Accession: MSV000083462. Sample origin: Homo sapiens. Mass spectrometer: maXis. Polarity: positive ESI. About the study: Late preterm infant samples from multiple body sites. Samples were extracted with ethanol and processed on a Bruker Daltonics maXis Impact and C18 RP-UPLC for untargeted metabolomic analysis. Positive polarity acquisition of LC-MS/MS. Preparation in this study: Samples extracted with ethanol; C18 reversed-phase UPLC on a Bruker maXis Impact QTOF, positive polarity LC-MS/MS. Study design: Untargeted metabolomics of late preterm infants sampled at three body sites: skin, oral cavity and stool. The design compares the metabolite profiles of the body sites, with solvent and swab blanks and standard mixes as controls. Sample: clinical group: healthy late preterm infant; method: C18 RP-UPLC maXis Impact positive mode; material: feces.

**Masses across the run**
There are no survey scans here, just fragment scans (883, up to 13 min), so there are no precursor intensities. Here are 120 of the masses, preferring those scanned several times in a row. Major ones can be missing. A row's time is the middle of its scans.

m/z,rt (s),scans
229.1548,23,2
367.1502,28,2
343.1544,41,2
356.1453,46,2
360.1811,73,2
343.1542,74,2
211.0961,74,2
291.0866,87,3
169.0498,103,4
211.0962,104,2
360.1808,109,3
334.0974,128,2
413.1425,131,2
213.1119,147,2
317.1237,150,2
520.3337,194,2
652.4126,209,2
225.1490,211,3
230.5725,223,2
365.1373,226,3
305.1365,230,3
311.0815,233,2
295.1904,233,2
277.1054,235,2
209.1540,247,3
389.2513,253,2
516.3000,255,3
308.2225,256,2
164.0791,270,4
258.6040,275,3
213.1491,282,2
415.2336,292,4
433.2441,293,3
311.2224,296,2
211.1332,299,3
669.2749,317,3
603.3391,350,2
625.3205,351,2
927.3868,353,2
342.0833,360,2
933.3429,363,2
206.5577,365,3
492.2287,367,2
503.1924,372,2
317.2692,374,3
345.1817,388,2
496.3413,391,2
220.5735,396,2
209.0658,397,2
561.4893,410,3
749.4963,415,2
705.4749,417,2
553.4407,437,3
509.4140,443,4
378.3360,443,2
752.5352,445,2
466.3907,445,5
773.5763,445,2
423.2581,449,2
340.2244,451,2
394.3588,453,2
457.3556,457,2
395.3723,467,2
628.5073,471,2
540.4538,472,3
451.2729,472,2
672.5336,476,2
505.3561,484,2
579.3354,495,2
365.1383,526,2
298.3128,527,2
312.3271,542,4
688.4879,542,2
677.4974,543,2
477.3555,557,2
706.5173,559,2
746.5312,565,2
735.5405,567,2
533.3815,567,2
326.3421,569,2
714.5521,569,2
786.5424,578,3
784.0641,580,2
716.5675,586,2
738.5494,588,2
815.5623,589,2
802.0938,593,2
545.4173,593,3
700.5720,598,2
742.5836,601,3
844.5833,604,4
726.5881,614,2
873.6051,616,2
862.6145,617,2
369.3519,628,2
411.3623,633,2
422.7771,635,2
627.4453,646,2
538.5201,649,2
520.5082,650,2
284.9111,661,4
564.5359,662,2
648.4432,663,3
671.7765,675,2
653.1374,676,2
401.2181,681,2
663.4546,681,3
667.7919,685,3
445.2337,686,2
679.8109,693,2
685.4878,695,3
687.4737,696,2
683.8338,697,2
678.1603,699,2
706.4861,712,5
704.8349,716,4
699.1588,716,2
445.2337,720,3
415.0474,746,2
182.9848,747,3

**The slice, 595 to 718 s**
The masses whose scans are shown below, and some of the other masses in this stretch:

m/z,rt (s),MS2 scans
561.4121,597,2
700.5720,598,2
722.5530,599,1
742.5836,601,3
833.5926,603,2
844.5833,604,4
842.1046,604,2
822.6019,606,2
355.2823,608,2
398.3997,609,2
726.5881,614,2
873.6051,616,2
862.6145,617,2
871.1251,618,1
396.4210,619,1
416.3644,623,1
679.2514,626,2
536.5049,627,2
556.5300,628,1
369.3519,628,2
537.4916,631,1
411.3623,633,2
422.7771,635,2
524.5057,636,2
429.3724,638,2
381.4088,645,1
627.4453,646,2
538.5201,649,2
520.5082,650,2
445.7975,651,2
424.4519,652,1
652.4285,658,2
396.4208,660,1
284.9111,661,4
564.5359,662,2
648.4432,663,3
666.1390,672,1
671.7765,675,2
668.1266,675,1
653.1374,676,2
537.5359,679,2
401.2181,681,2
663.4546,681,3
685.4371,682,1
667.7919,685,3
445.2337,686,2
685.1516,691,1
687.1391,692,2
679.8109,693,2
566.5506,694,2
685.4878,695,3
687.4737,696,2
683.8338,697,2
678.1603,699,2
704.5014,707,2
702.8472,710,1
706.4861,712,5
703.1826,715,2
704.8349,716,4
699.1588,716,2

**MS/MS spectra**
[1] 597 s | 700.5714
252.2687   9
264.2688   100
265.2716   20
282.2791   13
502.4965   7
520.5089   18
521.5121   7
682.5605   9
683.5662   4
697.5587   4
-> hexosylceramide; HexCer 18:1;O2/16:0; C40H77NO8; [M+H]+.
Peaks: 252.2687: C17H34N+; 264.2688: C18H34N+; 282.2791: C18H36NO+; 502.4965: C34H64NO+; 520.5089: C34H66NO2+; 682.5605: C40H76NO7+ loss of H2O

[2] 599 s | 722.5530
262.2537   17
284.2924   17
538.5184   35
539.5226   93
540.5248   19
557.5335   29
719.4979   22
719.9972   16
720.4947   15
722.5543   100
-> Elutes with scan 1, and the two masses fit one molecule, C40H77NO8, as [M+H]+ there and [M+Na]+ here. So this ion is probably C40H77NNaO8+.

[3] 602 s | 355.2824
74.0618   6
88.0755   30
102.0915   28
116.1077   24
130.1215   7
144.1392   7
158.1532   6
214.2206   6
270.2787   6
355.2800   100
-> Low-mass fragments fit 144.1392 C8H18NO+, 116.1077 C6H14NO+, 88.0755 C4H10NO+.

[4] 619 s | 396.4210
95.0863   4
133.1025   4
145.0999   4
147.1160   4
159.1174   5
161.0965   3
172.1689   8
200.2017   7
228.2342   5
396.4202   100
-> Best ion formula, uncertain: C26H54NO+. A better scan would help confirm this.

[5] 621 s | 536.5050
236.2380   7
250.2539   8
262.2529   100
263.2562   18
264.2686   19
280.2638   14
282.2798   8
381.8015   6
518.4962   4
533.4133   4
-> A weak lead: Cer 34:2;O2, C34H65NO3, [M+H]+. (p = 0.52).
Peaks: 236.2380: C16H30N+; 250.2539: C17H32N+; 262.2529: C18H32N+; 264.2686: C18H34N+; 280.2638: C18H34NO+; 282.2798: C18H36NO+; 518.4962: C34H64NO2+ loss of H2O

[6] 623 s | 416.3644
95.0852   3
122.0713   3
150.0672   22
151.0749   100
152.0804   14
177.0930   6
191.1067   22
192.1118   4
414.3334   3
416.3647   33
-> Ranked ion formulas (unconfirmed): C26H46N3O+, score 0.37.

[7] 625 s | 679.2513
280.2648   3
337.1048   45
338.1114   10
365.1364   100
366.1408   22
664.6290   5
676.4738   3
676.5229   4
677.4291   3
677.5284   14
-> Ranked ion formulas (unconfirmed): C35H39N2O12+, score 0.12.

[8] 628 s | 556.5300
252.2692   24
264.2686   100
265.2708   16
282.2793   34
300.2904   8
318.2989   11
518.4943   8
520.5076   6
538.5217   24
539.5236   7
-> A weak lead: Cer 34:0;O3, C34H69NO4, [M+H]+. (p = 0.58).
Peaks: 252.2692: C17H34N+; 264.2686: C18H34N+; 282.2793: C18H36NO+; 300.2904: C18H38NO2+; 520.5076: C34H66NO2+ loss of 2 H2O; 538.5217: C34H68NO3+ loss of H2O

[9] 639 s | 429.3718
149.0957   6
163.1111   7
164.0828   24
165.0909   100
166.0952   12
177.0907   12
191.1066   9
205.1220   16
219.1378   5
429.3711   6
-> Likely formula C29H48O2 ([M+H]+, ion C29H49O2+). (p = 0.73).
Peaks: 149.0957: C10H13O+; 163.1111: C11H15O+; 164.0828: C10H12O2+•; 165.0909: C10H13O2+; 177.0907: C11H13O2+; 191.1066: C12H15O2+; 205.1220: C13H17O2+; 219.1378: C14H19O2+; 429.3711: precursor

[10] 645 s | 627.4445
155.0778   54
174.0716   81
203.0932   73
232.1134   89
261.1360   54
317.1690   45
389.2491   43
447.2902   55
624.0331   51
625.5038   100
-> Unassigned.

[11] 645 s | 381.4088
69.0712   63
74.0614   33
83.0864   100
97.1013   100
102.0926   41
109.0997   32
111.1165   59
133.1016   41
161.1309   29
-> Best ion formula, uncertain: C26H53O+. A better scan would help confirm this. (p = 0.69).
Peaks: 83.0864: C6H11+; 97.1013: C7H13+; 111.1165: C8H15+

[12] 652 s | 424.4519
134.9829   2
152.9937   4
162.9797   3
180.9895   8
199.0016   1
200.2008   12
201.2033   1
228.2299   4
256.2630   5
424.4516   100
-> Ion formula C28H58NO+; adduct and structure open. A better scan would help confirm this.

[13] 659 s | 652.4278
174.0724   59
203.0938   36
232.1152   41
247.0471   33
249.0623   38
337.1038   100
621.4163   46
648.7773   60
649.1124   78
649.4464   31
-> Unknown.

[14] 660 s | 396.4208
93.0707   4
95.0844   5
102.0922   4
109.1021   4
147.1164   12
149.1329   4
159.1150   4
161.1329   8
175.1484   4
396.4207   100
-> Likely formula C26H53NO ([M+H]+, ion C26H54NO+).

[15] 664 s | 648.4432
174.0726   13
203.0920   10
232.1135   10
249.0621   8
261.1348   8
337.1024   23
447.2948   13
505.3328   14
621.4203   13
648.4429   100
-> No annotation.

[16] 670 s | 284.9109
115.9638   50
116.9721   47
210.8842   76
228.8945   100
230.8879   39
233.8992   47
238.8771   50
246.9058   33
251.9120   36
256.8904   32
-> Likely inorganic or metal-containing ion. (p = 0.80)

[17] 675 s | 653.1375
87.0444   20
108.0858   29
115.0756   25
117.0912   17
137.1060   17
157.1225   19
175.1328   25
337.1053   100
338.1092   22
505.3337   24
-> Low-mass fragments fit 115.0756 C6H11O2+, 87.0444 C4H7O2+.

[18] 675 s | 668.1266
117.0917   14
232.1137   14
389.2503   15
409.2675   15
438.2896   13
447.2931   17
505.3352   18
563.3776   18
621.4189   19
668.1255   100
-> Low-mass fragments fit 117.0917 C6H13O2+.

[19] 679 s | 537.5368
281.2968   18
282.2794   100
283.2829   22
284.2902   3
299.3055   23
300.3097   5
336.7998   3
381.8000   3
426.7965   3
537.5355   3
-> [M+H]+ of C34H68N2O2; a weak lead is N-[2-(hexadecanoylamino)ethyl]hexadecanamide, CCCCCCCCCCCCCCCC(=O)NCCNC(=O)CCCCCCCCCCCCCCC or something close to it. A better scan would help confirm this. (p = 0.53).
Peaks: 281.2968: C18H37N2+; 282.2794: C18H36NO+; 299.3055: C18H39N2O+; 537.5355: precursor

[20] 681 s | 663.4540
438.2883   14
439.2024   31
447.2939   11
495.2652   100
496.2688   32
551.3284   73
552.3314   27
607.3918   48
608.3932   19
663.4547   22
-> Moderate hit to Tris(2,4-di-tert-butylphenyl)phosphate, CC(C)(C)c1ccc(OP(=O)(Oc2ccc(C(C)(C)C)cc2C(C)(C)C)Oc2ccc(C(C)(C)C)cc2C(C)(C)C)c(C(C)(C)C)c1; C42H63O4P as [M+H]+. The formula is firmer than the structure.
Peaks: 439.2024: C26H32O4P+; 495.2652: C30H40O4P+; 551.3284: C34H48O4P+; 607.3918: C38H56O4P+ loss of C4H8; 663.4547: precursor

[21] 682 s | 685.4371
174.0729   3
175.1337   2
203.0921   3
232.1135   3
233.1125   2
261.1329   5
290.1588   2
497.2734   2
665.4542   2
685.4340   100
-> Elutes with scan 20, and together they fit one molecule, C42H63O4P, as [M+H]+ there and [M+Na]+ here. So this ion is probably C42H63NaO4P+.

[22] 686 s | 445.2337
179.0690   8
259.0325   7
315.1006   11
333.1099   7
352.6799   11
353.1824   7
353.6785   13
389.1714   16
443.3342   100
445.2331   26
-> Best ion formula, uncertain: C20H39NaO7P+. This ion alone may not settle the call. Much of the strong signal is not assigned to this ion.

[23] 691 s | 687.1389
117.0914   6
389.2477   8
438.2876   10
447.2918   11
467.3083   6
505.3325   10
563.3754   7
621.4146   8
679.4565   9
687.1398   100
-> Low-mass fragments fit 117.0914 C6H13O2+.

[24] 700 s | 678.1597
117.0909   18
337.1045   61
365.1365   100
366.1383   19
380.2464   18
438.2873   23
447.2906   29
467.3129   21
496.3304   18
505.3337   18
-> No annotation.

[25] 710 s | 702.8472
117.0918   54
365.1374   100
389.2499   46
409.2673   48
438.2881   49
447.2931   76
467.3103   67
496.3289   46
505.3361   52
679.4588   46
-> Low-mass fragments fit 117.0918 C6H13O2+.

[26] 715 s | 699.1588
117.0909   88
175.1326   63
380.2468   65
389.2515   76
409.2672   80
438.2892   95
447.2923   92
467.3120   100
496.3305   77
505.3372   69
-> Unassigned.

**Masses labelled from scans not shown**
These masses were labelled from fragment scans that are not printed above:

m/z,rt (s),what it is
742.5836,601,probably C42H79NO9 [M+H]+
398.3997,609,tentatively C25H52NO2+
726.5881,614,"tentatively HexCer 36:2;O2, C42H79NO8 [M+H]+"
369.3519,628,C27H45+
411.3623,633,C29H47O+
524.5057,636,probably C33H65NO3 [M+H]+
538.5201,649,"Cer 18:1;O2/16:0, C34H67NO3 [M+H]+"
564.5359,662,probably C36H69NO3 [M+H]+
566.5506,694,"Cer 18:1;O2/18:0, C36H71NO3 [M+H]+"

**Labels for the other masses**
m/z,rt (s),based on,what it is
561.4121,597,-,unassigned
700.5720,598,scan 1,"HexCer 18:1;O2/16:0, C40H77NO8 [M+H]+"
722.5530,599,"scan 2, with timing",probably [M+Na]+ of the molecule that gives 700.5720 (HexCer 18:1;O2/16:0)
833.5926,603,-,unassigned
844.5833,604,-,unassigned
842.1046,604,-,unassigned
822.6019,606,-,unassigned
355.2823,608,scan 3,unassigned
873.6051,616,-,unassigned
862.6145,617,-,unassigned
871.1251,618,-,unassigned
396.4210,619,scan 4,tentatively C26H54NO+
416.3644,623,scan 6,unassigned
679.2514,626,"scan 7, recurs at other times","unassigned (perhaps background, or a peak's tail)"
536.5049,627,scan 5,"tentatively Cer 34:2;O2, C34H65NO3 [M+H]+"
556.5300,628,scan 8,"tentatively Cer 34:0;O3, C34H69NO4 [M+H]+"
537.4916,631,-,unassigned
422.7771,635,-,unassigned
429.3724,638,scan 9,probably C29H48O2 [M+H]+
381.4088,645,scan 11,tentatively C26H53O+
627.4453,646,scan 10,unassigned
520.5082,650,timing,probably [M+H-H2O]+ of the molecule that gives 538.5201 (Cer 18:1;O2/16:0)
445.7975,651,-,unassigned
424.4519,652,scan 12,probably C28H58NO+
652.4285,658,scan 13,unassigned
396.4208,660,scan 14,probably C26H53NO [M+H]+
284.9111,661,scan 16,probably an inorganic or metal-containing ion
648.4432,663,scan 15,unassigned
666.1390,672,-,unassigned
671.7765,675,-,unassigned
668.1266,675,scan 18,unassigned
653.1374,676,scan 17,unassigned
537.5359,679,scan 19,"tentatively N-[2-(hexadecanoylamino)ethyl]hexadecanamide or an isomer, C34H68N2O2 [M+H]+, usually a lab contaminant"
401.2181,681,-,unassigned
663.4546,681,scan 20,"tentatively Tris(2,4-di-tert-butylphenyl)phosphate or an isomer, C42H63O4P [M+H]+, usually a lab contaminant"
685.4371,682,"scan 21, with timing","probably [M+Na]+ of the molecule that gives 663.4546 (tentatively Tris(2,4-di-tert-butylphenyl)phosphate or an isomer), usually a lab contaminant"
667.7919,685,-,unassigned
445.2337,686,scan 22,tentatively C20H39NaO7P+ (the spectrum may be mixed)
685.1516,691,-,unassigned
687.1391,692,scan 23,unassigned
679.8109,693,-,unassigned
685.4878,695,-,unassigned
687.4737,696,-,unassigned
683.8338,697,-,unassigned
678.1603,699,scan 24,unassigned
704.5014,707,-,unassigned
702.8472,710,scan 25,unassigned
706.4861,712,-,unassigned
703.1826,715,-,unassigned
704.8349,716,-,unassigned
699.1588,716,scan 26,unassigned

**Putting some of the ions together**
- At 598 s, 2 masses probably come from one molecule, HexCer 18:1;O2/16:0 (C40H77NO8): 700.5720 [M+H]+ and 722.5530 [M+Na]+.
- At 649 s, 2 masses probably come from one molecule, Cer 18:1;O2/16:0 (C34H67NO3): 538.5201 [M+H]+ and 520.5082 [M+H-H2O]+.
- At 681 s, 2 masses probably come from one molecule, tentatively Tris(2,4-di-tert-butylphenyl)phosphate or an isomer (C42H63O4P), usually a lab contaminant: 663.4546 [M+H]+ and 685.4371 [M+Na]+.